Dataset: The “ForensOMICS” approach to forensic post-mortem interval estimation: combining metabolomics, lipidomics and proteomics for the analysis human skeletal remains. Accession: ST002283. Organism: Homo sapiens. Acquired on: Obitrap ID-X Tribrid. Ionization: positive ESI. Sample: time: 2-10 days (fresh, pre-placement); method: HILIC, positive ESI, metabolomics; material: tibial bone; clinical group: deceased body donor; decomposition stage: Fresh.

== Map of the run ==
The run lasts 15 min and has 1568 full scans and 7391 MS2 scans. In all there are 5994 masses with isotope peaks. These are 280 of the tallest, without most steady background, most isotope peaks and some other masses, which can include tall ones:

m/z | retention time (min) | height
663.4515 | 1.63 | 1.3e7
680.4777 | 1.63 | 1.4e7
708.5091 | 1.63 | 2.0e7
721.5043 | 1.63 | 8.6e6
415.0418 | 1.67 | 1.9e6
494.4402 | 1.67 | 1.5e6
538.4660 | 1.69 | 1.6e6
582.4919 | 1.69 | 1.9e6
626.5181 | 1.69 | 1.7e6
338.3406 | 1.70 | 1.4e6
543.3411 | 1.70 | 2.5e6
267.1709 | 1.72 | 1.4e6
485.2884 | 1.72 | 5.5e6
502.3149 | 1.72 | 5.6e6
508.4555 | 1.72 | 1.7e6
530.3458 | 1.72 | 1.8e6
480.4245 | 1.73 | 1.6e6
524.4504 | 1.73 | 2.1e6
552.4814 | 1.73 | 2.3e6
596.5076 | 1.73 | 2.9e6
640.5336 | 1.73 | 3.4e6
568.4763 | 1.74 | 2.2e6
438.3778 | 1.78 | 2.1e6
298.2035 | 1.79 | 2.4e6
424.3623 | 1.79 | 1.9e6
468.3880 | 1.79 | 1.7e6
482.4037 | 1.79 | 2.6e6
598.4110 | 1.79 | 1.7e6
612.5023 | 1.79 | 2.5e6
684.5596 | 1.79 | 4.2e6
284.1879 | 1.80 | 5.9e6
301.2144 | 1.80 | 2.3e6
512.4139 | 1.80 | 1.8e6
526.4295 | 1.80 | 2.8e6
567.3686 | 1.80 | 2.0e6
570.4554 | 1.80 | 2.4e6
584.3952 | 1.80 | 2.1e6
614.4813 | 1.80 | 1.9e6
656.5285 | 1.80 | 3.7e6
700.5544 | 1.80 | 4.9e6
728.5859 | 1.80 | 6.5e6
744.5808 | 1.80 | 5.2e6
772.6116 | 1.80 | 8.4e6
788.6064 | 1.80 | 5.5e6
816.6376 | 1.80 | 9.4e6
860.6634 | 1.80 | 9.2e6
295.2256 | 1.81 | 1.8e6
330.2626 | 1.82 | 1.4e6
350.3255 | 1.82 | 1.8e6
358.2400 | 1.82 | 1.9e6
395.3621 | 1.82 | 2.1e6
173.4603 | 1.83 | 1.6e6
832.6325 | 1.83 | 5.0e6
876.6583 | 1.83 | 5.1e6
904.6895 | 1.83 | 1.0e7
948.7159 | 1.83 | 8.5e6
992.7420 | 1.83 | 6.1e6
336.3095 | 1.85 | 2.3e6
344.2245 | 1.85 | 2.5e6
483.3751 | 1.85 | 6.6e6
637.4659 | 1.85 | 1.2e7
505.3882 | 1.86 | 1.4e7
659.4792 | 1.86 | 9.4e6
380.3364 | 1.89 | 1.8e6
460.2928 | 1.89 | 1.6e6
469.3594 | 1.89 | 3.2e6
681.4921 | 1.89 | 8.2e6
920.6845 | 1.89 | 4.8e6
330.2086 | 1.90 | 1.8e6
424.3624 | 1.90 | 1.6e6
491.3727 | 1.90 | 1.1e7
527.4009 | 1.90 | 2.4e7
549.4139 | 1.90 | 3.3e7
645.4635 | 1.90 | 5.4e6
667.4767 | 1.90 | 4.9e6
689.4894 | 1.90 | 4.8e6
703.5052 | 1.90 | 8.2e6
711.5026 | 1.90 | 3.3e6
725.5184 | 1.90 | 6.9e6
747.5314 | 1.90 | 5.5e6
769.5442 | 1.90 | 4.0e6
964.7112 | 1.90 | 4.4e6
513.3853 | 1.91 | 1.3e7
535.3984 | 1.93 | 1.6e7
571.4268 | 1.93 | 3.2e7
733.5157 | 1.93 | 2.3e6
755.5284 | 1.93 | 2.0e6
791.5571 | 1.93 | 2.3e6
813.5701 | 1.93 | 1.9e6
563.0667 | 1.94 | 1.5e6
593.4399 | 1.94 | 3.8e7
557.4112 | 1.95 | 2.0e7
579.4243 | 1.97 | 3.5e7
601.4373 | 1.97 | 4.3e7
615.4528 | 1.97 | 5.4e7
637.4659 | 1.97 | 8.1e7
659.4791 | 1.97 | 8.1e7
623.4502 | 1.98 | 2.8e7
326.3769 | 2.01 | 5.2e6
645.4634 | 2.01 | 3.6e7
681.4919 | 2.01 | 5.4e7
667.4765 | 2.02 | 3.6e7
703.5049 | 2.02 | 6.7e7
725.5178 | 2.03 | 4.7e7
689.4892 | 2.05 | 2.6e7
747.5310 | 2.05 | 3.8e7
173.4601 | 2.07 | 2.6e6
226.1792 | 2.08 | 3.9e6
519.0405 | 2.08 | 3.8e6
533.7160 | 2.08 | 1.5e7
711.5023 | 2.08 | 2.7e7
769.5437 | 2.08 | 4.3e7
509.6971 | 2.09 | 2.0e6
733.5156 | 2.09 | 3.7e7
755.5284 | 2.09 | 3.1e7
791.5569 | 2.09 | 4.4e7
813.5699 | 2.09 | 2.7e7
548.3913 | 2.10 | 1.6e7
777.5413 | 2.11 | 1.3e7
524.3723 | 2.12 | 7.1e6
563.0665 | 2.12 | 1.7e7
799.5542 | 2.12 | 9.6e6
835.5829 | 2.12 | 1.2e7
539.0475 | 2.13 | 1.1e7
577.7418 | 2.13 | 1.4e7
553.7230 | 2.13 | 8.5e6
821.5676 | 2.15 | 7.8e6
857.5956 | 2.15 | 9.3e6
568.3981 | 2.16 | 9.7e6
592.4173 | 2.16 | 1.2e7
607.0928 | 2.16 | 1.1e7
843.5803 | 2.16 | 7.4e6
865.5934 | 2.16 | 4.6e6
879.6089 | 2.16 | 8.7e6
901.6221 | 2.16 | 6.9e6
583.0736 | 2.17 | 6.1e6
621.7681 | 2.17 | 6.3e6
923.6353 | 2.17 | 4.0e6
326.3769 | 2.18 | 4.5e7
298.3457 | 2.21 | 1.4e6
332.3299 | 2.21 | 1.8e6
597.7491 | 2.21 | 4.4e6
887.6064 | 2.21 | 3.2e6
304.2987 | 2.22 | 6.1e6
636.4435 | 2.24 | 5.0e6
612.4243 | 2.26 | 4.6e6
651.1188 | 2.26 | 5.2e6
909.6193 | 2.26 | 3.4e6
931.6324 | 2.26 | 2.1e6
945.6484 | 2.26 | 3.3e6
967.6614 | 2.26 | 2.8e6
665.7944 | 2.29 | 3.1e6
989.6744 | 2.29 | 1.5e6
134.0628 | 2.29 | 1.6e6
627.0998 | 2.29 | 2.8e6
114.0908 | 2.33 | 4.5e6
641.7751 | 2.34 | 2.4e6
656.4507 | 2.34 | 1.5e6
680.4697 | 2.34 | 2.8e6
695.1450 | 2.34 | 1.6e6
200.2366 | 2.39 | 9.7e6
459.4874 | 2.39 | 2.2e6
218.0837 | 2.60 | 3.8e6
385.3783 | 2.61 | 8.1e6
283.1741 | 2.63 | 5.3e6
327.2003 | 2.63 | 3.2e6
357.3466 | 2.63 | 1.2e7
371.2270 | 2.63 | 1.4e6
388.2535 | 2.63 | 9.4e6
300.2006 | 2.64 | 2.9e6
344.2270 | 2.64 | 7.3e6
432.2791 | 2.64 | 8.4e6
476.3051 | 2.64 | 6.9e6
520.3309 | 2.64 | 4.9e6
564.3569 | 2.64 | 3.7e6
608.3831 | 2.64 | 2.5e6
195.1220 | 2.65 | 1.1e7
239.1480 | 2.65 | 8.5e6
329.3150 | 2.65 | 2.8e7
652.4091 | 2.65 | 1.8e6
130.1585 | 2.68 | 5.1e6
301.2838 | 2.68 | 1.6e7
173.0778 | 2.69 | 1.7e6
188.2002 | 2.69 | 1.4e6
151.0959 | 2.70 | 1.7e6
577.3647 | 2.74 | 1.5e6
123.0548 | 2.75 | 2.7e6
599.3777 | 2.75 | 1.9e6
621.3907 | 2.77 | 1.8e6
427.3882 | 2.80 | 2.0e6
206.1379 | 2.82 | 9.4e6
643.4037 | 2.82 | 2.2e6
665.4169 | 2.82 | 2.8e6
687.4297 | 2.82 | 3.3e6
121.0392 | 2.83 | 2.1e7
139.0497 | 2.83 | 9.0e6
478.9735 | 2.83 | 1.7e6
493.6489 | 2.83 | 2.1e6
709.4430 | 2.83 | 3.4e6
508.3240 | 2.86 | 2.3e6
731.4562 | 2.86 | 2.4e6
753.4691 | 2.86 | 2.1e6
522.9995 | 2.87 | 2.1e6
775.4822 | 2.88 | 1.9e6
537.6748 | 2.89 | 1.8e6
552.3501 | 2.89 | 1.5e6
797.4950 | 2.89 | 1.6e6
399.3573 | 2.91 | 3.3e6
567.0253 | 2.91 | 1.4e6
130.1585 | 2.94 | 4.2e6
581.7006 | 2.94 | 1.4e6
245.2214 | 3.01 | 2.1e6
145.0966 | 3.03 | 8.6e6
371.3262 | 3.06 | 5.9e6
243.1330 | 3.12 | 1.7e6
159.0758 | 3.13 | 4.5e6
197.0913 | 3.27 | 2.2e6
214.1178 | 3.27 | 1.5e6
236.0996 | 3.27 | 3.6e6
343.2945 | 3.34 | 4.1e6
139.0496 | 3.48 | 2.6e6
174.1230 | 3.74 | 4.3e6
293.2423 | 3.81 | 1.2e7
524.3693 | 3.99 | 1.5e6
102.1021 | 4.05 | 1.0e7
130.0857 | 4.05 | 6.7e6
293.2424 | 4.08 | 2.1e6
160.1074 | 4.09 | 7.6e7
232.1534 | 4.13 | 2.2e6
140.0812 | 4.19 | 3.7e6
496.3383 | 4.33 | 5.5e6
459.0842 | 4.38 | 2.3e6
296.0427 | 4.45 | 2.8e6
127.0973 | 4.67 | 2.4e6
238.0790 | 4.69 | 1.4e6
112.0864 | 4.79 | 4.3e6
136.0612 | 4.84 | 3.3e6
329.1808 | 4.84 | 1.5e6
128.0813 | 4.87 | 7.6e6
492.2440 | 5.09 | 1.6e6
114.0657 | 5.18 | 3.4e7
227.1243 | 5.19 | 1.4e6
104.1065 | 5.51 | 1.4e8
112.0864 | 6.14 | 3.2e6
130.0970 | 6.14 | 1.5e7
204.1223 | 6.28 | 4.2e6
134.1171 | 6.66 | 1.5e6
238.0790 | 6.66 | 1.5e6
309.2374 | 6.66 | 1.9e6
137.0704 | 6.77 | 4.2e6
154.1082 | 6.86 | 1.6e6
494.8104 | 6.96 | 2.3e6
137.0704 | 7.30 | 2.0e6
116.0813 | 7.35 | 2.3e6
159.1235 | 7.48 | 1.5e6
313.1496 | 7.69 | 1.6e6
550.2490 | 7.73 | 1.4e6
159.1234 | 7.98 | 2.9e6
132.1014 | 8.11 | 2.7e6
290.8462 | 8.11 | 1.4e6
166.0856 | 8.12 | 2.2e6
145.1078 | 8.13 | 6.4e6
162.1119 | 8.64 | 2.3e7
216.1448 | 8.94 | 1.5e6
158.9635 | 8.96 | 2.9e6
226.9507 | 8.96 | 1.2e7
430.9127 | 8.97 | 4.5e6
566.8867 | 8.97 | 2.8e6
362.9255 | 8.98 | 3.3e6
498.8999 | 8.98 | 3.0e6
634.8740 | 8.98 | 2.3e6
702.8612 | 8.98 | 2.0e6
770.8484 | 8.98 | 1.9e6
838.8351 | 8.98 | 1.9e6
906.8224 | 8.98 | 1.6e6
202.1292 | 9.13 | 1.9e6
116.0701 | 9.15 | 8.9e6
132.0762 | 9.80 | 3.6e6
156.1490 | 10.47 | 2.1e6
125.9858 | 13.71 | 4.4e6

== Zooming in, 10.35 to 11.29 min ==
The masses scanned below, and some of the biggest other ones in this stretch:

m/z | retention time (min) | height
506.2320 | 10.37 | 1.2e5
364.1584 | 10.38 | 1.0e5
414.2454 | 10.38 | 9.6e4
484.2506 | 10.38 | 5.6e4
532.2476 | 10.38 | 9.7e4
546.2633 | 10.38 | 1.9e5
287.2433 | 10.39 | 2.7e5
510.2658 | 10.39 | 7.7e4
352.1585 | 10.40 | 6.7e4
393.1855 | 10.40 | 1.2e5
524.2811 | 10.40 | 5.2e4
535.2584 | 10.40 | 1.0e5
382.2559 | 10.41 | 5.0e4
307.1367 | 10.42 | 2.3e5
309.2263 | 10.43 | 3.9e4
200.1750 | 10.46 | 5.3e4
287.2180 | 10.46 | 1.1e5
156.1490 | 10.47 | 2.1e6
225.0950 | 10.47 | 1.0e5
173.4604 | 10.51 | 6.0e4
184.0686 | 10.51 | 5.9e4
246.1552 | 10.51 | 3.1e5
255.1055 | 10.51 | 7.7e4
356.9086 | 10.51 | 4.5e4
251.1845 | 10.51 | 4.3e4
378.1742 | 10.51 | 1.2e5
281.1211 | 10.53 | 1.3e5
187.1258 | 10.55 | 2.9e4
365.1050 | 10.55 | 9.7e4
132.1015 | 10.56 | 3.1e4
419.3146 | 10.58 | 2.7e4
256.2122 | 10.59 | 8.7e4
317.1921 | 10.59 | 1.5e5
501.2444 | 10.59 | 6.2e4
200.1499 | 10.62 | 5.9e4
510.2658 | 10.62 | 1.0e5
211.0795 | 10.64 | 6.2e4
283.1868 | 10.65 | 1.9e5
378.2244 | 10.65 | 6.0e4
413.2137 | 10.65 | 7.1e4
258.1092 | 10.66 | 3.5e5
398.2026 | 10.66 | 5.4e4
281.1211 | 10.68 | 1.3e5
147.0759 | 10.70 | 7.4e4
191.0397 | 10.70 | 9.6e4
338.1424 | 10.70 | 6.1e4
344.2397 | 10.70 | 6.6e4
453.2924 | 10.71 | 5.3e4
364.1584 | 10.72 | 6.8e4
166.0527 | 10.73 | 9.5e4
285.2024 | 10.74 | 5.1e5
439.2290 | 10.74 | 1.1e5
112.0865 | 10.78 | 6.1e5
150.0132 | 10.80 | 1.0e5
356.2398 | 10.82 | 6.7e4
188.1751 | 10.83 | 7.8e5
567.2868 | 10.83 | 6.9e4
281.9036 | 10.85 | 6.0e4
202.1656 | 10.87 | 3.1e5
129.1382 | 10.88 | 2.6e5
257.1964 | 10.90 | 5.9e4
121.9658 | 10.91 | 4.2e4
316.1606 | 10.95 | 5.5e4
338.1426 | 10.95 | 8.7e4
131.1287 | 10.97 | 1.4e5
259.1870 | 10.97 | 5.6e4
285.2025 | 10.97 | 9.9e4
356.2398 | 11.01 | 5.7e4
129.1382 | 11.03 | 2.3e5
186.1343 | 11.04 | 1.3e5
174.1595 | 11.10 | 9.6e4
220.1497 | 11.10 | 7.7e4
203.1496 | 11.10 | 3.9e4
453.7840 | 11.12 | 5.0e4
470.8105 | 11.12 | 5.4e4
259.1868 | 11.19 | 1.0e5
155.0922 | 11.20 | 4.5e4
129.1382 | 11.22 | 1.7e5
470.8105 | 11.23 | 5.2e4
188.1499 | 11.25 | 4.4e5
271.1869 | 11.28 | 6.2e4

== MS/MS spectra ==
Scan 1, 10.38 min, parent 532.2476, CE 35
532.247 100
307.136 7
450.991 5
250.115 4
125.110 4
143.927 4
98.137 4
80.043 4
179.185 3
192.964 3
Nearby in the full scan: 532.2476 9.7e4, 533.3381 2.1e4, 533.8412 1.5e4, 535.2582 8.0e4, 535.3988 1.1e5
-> Ion formula probably C22H35N7NaO7+. Another ion of the same compound would help confirm this.

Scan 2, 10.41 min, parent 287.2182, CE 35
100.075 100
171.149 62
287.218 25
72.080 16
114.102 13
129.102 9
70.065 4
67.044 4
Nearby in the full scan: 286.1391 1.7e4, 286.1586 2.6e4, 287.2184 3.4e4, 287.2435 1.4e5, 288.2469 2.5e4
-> Ion C12H27N6O2+, likely [M+H]+ of C12H26N6O2; structure open. A better scan would help confirm this. (p = 0.80) The spectrum may be mixed.
Possible structures for C12H26N6O2 [M+H]+ (probability): CC(C)C(NC(=O)CN)C(=O)NCCCCN=C(N)N (in silico) 14% | none of these 86%
Peak formulas, by exact mass: 287.218 precursor | 171.149 C9H19N2O+ | 129.102 C6H13N2O+ | 114.102 C5H12N3+ | 100.075 C5H10NO+ | 72.080 C4H10N+ | 70.065 C4H8N+

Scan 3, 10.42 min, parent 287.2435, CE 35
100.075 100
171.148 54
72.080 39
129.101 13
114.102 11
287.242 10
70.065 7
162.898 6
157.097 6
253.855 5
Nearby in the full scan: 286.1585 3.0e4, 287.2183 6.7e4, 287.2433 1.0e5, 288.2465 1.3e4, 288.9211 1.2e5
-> [M+H]+ of C14H30N4O2; best candidate, uncertain: N1,N12-Diacetylspermine, CC(=O)NCCCNCCCCNCCCNC(C)=O. (p = 0.70).
Possible structures for C14H30N4O2 [M+H]+ (probability): N1,N12-Diacetylspermine, CC(=O)NCCCNCCCCNCCCNC(C)=O 70% | none of these 30%
Peak formulas, by exact mass: 287.242 precursor | 171.148 C9H19N2O+ | 157.097 C7H13N2O2+ | 129.101 C6H13N2O+ | 114.102 C5H12N3+ | 100.075 C5H10NO+ | 72.080 C4H10N+ | 70.065 C4H8N+

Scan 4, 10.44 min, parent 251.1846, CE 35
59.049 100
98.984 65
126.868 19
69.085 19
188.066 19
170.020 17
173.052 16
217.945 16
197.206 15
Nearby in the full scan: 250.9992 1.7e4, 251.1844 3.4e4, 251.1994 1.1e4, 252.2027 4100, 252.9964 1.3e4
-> Ion formula probably C12H27O5+. A better scan would help confirm this. Much of the strong signal is not assigned to this ion.

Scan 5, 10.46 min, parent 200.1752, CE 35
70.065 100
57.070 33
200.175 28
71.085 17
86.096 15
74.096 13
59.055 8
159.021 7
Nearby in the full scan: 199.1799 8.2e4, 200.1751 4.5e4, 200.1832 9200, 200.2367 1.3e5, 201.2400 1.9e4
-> Ion C10H22N3O+, likely [M+H]+ of C10H21N3O; structure open. (p = 0.89) Class: Carboxylic acids and derivatives. The spectrum may be mixed.
Possible structures for C10H21N3O [M+H]+ (probability): N-(5-aminopentyl)pyrrolidine-2-carboxamide, NCCCCCNC(=O)C1CCCN1 (in silico) 20% | none of these 80%
Peak formulas, by exact mass: 200.175 precursor | 86.096 C5H12N+ | 74.096 C4H12N+ | 71.085 C5H11+ | 70.065 C4H8N+ | 57.070 C4H9+

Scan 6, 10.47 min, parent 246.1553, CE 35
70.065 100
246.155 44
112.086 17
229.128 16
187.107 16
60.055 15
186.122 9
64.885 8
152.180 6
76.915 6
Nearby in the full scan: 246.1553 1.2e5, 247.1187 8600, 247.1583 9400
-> Ion C9H20N5O3+, likely [M+H]+ of C9H19N5O3; structure open. (p = 0.98).
Possible structures for C9H19N5O3 [M+H]+ (probability): Arginylalanine, CC(NC(=O)C(N)CCCNC(=N)N)C(=O)O 10% | none of these 90%
Peak formulas, by exact mass: 246.155 precursor | 229.128 C9H17N4O3+ | 187.107 C8H15N2O3+ | 186.122 C8H16N3O2+ | 112.086 C5H10N3+ | 70.065 C4H8N+

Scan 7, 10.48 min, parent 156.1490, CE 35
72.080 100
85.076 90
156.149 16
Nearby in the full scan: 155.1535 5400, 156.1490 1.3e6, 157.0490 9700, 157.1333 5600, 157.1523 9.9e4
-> Ion C8H18N3+, likely [M+H]+ of C8H17N3; structure open. (p = 0.96).
Peak formulas, by exact mass: 156.149 precursor | 85.076 C4H9N2+ | 72.080 C4H10N+

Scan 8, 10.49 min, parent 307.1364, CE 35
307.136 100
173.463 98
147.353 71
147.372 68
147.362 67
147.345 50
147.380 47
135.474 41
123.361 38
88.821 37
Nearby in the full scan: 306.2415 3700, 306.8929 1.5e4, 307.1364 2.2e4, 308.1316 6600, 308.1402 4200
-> Composition C12H20N4NaO4+; not identified further. Another ion of the same compound would help confirm this. Much of the strong signal is not assigned to this ion.

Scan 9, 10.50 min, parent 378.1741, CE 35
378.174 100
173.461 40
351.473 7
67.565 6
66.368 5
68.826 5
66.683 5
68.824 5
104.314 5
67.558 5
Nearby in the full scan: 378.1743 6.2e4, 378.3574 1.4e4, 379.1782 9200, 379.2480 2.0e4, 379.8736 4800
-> Composition C15H25N5NaO5+; not identified further. Another ion of the same compound would help confirm this.

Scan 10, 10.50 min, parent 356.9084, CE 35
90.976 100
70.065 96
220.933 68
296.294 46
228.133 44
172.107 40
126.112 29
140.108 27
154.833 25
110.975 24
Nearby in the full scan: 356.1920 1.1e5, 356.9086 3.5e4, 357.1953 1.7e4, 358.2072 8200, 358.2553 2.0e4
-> No confident formula. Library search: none.

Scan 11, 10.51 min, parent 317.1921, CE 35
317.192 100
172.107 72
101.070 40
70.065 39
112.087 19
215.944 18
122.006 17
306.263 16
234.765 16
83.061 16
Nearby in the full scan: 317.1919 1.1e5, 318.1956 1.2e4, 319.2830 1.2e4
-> Ion C12H25N6O4+, likely [M+H]+ of C12H24N6O4; structure open. A better scan would help confirm this. (p = 0.74).
Peak formulas, by exact mass: 317.192 precursor | 172.107 C7H14N3O2+ | 112.087 C5H10N3+ | 101.070 C4H9N2O+ | 70.065 C4H8N+

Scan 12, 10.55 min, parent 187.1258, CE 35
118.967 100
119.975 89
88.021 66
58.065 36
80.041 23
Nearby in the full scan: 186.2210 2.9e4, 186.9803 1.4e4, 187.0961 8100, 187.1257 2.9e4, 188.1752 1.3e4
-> Composition C9H19N2S+; not identified further. A better scan would help confirm this. Much of the strong signal is not assigned to this ion. The spectrum may be mixed.

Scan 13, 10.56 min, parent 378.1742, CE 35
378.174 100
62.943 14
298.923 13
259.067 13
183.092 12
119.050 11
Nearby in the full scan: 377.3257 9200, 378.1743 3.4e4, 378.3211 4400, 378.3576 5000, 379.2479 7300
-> Composition C15H25N5NaO5+; not identified further. Another ion of the same compound would help confirm this.

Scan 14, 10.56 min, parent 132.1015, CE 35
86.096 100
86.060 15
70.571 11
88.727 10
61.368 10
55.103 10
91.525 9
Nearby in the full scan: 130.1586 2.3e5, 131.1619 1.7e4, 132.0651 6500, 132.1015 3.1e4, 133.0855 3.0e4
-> Ion C6H14NO2+, likely [M+H]+ of C6H13NO2; structure open. (p = 0.99). Class: Carboxylic acids and derivatives.
Possible structures for C6H13NO2 [M+H]+ (probability): Leucine, CC(C)CC(N)C(=O)O 49% | Isoleucine, CCC(C)C(N)C(=O)O 6% | none of these 45%
Peak formulas, by exact mass: 86.096 C5H12N+ | 86.060 C4H8NO+

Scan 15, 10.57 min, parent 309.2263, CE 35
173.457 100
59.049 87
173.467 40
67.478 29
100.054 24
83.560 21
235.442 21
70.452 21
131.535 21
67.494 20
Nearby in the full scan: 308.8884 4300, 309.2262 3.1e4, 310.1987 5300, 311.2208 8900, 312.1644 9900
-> Ion formula probably C15H33O6+. A better scan would help confirm this. Much of the strong signal is not assigned to this ion.

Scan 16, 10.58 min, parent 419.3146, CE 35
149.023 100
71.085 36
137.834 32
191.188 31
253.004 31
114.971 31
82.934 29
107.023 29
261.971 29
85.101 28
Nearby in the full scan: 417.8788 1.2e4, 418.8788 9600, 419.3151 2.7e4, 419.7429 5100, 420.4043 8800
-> Composition C26H43O4+; not identified further. A better scan would help confirm this. Much of the strong signal is not assigned to this ion.

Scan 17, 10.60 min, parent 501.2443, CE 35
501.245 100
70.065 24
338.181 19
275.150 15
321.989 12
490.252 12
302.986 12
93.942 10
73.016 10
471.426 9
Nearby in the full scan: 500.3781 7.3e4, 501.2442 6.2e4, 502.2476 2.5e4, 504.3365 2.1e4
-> Tentatively Arg-Tyr-Tyr, NC(N)=NCCCC(N)C(=O)NC(Cc1ccc(O)cc1)C(=O)NC(Cc1ccc(O)cc1)C(=O)O or a related isomer (C24H32N6O6, [M+H]+). A better scan would help confirm this. (p = 0.66).
Peak formulas, by exact mass: 501.245 precursor | 338.181 C15H24N5O4+ | 275.150 C16H21NO3+• | 70.065 C4H8N+

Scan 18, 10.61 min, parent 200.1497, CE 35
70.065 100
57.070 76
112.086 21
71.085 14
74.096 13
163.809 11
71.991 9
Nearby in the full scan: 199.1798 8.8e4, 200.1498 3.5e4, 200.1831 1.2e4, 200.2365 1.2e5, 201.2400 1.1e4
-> No confident formula. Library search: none. The spectrum may be mixed.

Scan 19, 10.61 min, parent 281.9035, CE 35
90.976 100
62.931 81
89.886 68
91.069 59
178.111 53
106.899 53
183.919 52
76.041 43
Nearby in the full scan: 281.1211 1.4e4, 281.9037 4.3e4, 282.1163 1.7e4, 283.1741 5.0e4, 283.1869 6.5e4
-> Reads as inorganic or metal-containing ion. (p = 0.65)

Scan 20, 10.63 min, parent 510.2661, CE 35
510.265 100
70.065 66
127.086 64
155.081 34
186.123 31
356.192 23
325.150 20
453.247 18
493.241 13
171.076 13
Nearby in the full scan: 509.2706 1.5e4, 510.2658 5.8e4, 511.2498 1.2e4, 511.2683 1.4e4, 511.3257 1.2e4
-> Ion formula probably C22H36N7O7+. (p = 0.50).
Possible structures for C22H35N7O7 [M+H]+ (probability): CC(NC(=O)C1CCCN1C(=O)CNC(=O)C1CC(O)CN1C(=O)C1CCCN1C(=O)CN)C(N)=O (in silico) 13% | none of these 87%
Peak formulas, by exact mass: 510.265 precursor | 356.192 C17H28N2O6+• | 325.150 C14H21N4O5+ | 186.123 C8H16N3O2+ | 171.076 C7H11N2O3+ | 155.081 C7H11N2O2+ | 127.086 C6H11N2O+ | 70.065 C4H8N+

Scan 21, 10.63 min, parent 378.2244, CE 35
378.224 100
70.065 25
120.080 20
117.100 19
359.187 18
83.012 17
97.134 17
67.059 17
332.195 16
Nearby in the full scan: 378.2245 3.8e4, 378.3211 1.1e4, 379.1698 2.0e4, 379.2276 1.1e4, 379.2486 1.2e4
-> Ion C17H28N7O3+, likely [M+H]+ of C17H27N7O3; structure open. A better scan would help confirm this. (p = 0.89).
Possible structures for C17H27N7O3 [M+H]+ (probability): N=C(N)NCCCC(N)C(=O)NCC(=O)NC(Cc1ccccc1)C(N)=O (in silico) 11% | none of these 89%
Peak formulas, by exact mass: 378.224 precursor | 120.080 C8H10N+ | 83.012 C4H3O2+ | 70.065 C4H8N+

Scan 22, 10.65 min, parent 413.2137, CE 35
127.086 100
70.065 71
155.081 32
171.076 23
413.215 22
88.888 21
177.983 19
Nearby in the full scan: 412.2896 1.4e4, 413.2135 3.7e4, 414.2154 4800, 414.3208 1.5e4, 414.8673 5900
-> Ion formula probably C17H29N6O6+. A better scan would help confirm this. (p = 0.79).
Possible structures for C17H28N6O6 [M+H]+ (probability): CC(=O)NCC(=O)NC(C)C(=O)NC(CCC(N)=O)C(=O)N1CCCC1C(N)=O (in silico) 10% | CC(=O)NC(CCC(N)=O)C(=O)N1CCCC1C(=O)NC(CCC(N)=O)C(N)=O (in silico) 3% | none of these 87%
Peak formulas, by exact mass: 413.215 precursor | 171.076 C7H11N2O3+ | 155.081 C7H11N2O2+ | 127.086 C6H11N2O+ | 70.065 C4H8N+

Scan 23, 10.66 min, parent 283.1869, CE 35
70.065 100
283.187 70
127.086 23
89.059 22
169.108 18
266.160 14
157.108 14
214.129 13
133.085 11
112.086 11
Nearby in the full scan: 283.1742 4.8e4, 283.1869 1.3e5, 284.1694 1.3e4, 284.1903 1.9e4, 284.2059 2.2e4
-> Ion C12H23N6O2+, likely [M+H]+ of C12H22N6O2; structure open. (p = 0.82).
Peak formulas, by exact mass: 283.187 precursor | 266.160 C12H20N5O2+ | 214.129 C8H16N5O2+ | 169.108 C7H13N4O+ | 157.108 C6H13N4O+ | 127.086 C6H11N2O+ | 112.086 C5H10N3+ | 70.065 C4H8N+

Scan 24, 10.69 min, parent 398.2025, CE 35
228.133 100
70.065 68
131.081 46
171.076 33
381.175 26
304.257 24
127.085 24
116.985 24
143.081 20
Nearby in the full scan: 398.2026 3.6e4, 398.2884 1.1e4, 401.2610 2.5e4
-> Ion C17H28N5O6+, likely [M+H]+ of C17H27N5O6; structure open. (p = 0.94).
Peak formulas, by exact mass: 381.175 C17H25N4O6+ | 228.133 C10H18N3O3+ | 171.076 C7H11N2O3+ | 143.081 C6H11N2O2+ | 131.081 C5H11N2O2+ | 127.085 C6H11N2O+ | 70.065 C4H8N+

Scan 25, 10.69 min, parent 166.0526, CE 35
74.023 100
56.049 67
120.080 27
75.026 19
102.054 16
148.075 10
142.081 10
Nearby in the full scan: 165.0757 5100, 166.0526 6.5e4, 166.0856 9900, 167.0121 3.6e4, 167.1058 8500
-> Level 2: Methionine sulfoxide | C5H11NO3S | [M+H]+ | CS(=O)CCC(N)C(=O)O.
Peak formulas, by exact mass: 102.054 C4H8NO2+ (piece *CCC(N)C(=O)O) | 74.023 C2H4NO2+ | 56.049 C3H6N+

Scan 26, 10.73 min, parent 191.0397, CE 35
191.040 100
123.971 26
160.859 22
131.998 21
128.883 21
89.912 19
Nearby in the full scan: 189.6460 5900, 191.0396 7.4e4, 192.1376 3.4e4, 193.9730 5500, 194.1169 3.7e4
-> Reads as inorganic or metal-containing ion. (p = 0.65)

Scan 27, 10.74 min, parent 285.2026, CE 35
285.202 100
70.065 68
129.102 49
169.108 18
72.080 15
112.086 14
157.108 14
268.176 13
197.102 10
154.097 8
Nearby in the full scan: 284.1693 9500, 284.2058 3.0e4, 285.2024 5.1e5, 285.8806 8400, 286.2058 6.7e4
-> Ion C12H25N6O2+, likely [M+H]+ of C12H24N6O2; structure open. (p = 0.99).
Possible structures for C12H24N6O2 [M+H]+ (probability): NC(N)=NCCCC(N)C(=O)NCC(=O)N1CCCC1 (in silico) 22% | none of these 78%
Peak formulas, by exact mass: 285.202 precursor | 268.176 C12H22N5O2+ | 197.102 C8H13N4O2+ | 169.108 C7H13N4O+ | 157.108 C6H13N4O+ | 154.097 C7H12N3O+ | 129.102 C6H13N2O+ | 112.086 C5H10N3+ | 72.080 C4H10N+ | 70.065 C4H8N+

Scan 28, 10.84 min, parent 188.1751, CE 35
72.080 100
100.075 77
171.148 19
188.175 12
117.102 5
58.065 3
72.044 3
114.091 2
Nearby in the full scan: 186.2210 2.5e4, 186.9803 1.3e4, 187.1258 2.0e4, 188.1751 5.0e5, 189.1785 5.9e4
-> Putatively N1-Acetylspermidine (C9H21N3O, [M+H]+): CC(=O)NCCCNCCCCN.
Peak formulas, by exact mass: 188.175 precursor | 171.148 C9H19N2O+ | 117.102 C5H13N2O+ (piece *NCCCNC(C)=O) | 114.091 C6H12NO+ | 100.075 C5H10NO+ (piece *CCCNC(C)=O) | 72.080 C4H10N+ (piece *CCCCN) | 72.044 C3H6NO+ | 58.065 C3H8N+

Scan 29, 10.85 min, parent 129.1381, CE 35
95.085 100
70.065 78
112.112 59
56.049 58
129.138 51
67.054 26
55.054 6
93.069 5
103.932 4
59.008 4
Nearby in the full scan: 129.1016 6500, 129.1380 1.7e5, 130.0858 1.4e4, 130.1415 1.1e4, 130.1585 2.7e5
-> Ion C7H17N2+, likely [M+H]+ of C7H16N2; structure open. (p = 0.94).
Possible structures for C7H16N2 [M+H]+ (probability): cycloheptane-1,2-diamine, NC1CCCCCC1N 28% | none of these 72%
Peak formulas, by exact mass: 129.138 precursor | 112.112 C7H14N+ | 70.065 C4H8N+ | 67.054 C5H7+ | 56.049 C3H6N+ | 55.054 C4H7+

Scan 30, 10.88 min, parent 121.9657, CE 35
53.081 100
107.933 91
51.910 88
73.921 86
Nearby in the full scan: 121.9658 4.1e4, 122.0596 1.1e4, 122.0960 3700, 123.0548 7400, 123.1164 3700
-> Reads as inorganic or metal-containing ion. (p = 0.65)

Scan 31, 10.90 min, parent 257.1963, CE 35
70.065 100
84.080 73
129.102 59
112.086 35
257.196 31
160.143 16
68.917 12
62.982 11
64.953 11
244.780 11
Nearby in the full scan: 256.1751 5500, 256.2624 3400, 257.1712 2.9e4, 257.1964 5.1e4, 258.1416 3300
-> Composition C12H25N4O2+; not identified further. (p = 1.00).
Peak formulas, by exact mass: 257.196 precursor | 160.143 C7H18N3O+ | 129.102 C6H13N2O+ | 112.086 C5H10N3+ | 84.080 C5H10N+ | 70.065 C4H8N+

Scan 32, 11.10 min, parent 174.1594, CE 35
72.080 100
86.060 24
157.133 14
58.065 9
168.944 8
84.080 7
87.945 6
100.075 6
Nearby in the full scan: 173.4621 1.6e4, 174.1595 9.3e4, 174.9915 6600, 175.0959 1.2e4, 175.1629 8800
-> Ion C8H20N3O+, likely [M+H]+ of C8H19N3O; structure open. (p = 0.93). Class: Carboxylic acids and derivatives.
Possible structures for C8H19N3O [M+H]+ (probability): N-[3-(4-aminobutylamino)propyl]formamide, NCCCCNCCCNC=O (in silico) 9% | NCCCCN(C=O)CCCN (in silico) 6% | NCCCNCCCCNC=O (in silico) 3% | none of these 82%
Peak formulas, by exact mass: 157.133 C8H17N2O+ | 100.075 C5H10NO+ | 86.060 C4H8NO+ | 84.080 C5H10N+ | 72.080 C4H10N+ | 58.065 C3H8N+

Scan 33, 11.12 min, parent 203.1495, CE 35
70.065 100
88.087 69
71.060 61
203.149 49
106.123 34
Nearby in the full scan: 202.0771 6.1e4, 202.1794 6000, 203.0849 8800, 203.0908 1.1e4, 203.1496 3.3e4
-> Ion C8H19N4O2+, likely [M+H]+ of C8H18N4O2; structure open. (p = 0.98). Class: Carboxylic acids and derivatives.
Possible structures for C8H18N4O2 [M+H]+ (probability): Symmetric dimethylarginine, CN=C(NC)NCCCC(N)C(=O)O 17% | C[N+](C)=C(N)NCCCC(N)C(=O)[O-] 3% | none of these 80%
Peak formulas, by exact mass: 203.149 precursor | 88.087 C3H10N3+ | 71.060 C3H7N2+ | 70.065 C4H8N+

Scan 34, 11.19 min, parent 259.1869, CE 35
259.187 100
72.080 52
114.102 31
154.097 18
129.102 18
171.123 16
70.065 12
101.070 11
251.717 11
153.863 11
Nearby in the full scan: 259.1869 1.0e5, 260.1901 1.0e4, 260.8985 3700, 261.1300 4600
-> Ion C10H23N6O2+, likely [M+H]+ of C10H22N6O2; structure open. (p = 0.96). Class: Carboxylic acids and derivatives.
Possible structures for C10H22N6O2 [M+H]+ (probability): CC(N)C(=O)NCC(=O)NCCCCN=C(N)N (in silico) 19% | none of these 81%
Peak formulas, by exact mass: 259.187 precursor | 171.123 C7H15N4O+ | 154.097 C7H12N3O+ | 129.102 C6H13N2O+ | 114.102 C5H12N3+ | 101.070 C4H9N2O+ | 72.080 C4H10N+ | 70.065 C4H8N+

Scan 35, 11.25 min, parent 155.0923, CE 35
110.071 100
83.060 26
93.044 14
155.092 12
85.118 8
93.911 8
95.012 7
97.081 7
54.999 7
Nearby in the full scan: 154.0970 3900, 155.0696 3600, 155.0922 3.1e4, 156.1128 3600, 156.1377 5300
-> Ion C6H11N4O+, likely [M+H]+ of C6H10N4O; structure open. (p = 0.98).
Possible structures for C6H10N4O [M+H]+ (probability): 2-amino-3-(1H-imidazol-5-yl)propanimidic acid, N=C(O)C(N)Cc1cnc[nH]1 45% | none of these 55%
Peak formulas, by exact mass: 155.092 precursor | 110.071 C5H8N3+ | 93.044 C5H5N2+ | 83.060 C4H7N2+

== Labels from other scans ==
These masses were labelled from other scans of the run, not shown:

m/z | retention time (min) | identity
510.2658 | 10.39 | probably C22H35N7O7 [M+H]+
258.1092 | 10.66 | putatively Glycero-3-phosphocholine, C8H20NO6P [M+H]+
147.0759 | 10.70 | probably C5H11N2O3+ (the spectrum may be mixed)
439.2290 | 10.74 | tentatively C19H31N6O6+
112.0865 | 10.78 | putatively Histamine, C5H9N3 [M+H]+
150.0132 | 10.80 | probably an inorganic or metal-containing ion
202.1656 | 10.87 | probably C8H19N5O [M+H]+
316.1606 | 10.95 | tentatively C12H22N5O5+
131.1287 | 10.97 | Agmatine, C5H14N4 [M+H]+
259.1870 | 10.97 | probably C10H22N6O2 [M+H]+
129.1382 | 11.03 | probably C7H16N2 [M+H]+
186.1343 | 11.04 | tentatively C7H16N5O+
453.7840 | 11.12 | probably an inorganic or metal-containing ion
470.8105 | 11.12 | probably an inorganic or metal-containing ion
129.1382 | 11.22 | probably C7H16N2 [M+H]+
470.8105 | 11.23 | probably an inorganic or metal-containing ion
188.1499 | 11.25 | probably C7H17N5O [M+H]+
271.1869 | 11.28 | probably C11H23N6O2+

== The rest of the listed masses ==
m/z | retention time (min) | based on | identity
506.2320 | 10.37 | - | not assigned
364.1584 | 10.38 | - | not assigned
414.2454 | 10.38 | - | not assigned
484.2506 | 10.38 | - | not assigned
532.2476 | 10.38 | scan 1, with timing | probably [M+Na]+ of the molecule that gives 510.2658 (C22H35N7O7)
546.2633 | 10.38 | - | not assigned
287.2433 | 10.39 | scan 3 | tentatively N1,N12-Diacetylspermine, C14H30N4O2 [M+H]+
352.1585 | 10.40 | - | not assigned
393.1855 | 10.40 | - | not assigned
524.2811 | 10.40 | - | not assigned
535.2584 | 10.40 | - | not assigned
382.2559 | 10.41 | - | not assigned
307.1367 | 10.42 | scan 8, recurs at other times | probably C12H20N4NaO4+ (the spectrum may be mixed) (perhaps background, or a peak's tail)
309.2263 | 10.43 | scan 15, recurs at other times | tentatively C15H33O6+ (the spectrum may be mixed) (perhaps background, or a peak's tail)
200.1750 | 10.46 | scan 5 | probably C10H21N3O [M+H]+ (the spectrum may be mixed)
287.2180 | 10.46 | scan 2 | probably C12H26N6O2 [M+H]+ (the spectrum may be mixed)
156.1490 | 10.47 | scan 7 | probably C8H17N3 [M+H]+
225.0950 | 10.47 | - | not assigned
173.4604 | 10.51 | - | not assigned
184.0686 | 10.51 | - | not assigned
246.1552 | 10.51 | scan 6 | probably C9H19N5O3 [M+H]+
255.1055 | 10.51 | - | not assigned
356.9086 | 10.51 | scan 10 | not assigned
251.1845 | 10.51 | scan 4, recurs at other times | tentatively C12H27O5+ (the spectrum may be mixed) (perhaps background, or a peak's tail)
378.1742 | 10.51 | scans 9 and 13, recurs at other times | probably C15H25N5NaO5+ (perhaps background, or a peak's tail)
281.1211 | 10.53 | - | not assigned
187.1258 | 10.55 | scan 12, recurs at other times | probably C9H19N2S+ (the spectrum may be mixed) (perhaps background, or a peak's tail)
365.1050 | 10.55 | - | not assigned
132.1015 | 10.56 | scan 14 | probably C6H13NO2 [M+H]+
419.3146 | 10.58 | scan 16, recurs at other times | probably C26H43O4+ (the spectrum may be mixed) (perhaps background, or a peak's tail)
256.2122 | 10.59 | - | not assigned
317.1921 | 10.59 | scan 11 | probably C12H24N6O4 [M+H]+
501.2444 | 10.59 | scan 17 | tentatively Arg-Tyr-Tyr or an isomer, C24H32N6O6 [M+H]+
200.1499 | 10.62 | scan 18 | not assigned
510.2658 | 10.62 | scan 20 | tentatively C22H36N7O7+
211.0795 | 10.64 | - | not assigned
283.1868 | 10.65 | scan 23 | probably C12H22N6O2 [M+H]+
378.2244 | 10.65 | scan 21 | probably C17H27N7O3 [M+H]+
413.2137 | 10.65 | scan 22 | tentatively C17H29N6O6+
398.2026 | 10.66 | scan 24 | probably C17H27N5O6 [M+H]+
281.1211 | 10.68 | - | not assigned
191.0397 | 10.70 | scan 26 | probably an inorganic or metal-containing ion
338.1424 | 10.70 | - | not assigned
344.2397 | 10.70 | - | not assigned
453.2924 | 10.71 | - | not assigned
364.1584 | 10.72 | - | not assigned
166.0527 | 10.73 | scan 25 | putatively Methionine sulfoxide, C5H11NO3S [M+H]+
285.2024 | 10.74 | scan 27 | probably C12H24N6O2 [M+H]+
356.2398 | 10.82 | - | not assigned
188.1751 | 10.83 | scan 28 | putatively N1-Acetylspermidine, C9H21N3O [M+H]+
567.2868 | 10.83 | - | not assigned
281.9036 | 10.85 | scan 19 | probably an inorganic or metal-containing ion
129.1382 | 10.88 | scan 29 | probably C7H16N2 [M+H]+
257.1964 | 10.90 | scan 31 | C12H25N4O2+
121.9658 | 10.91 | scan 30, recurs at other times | probably an inorganic or metal-containing ion (perhaps background, or a peak's tail)
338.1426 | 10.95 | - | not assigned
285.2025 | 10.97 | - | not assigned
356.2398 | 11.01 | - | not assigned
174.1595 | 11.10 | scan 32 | probably C8H19N3O [M+H]+
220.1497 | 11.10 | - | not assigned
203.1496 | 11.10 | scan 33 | probably C8H18N4O2 [M+H]+
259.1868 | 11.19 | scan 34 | probably C10H22N6O2 [M+H]+
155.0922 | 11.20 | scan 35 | probably C6H10N4O [M+H]+

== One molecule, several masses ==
- At 10.39 min, 2 masses probably come from one molecule, C22H35N7O7: 510.2658 [M+H]+ and 532.2476 [M+Na]+.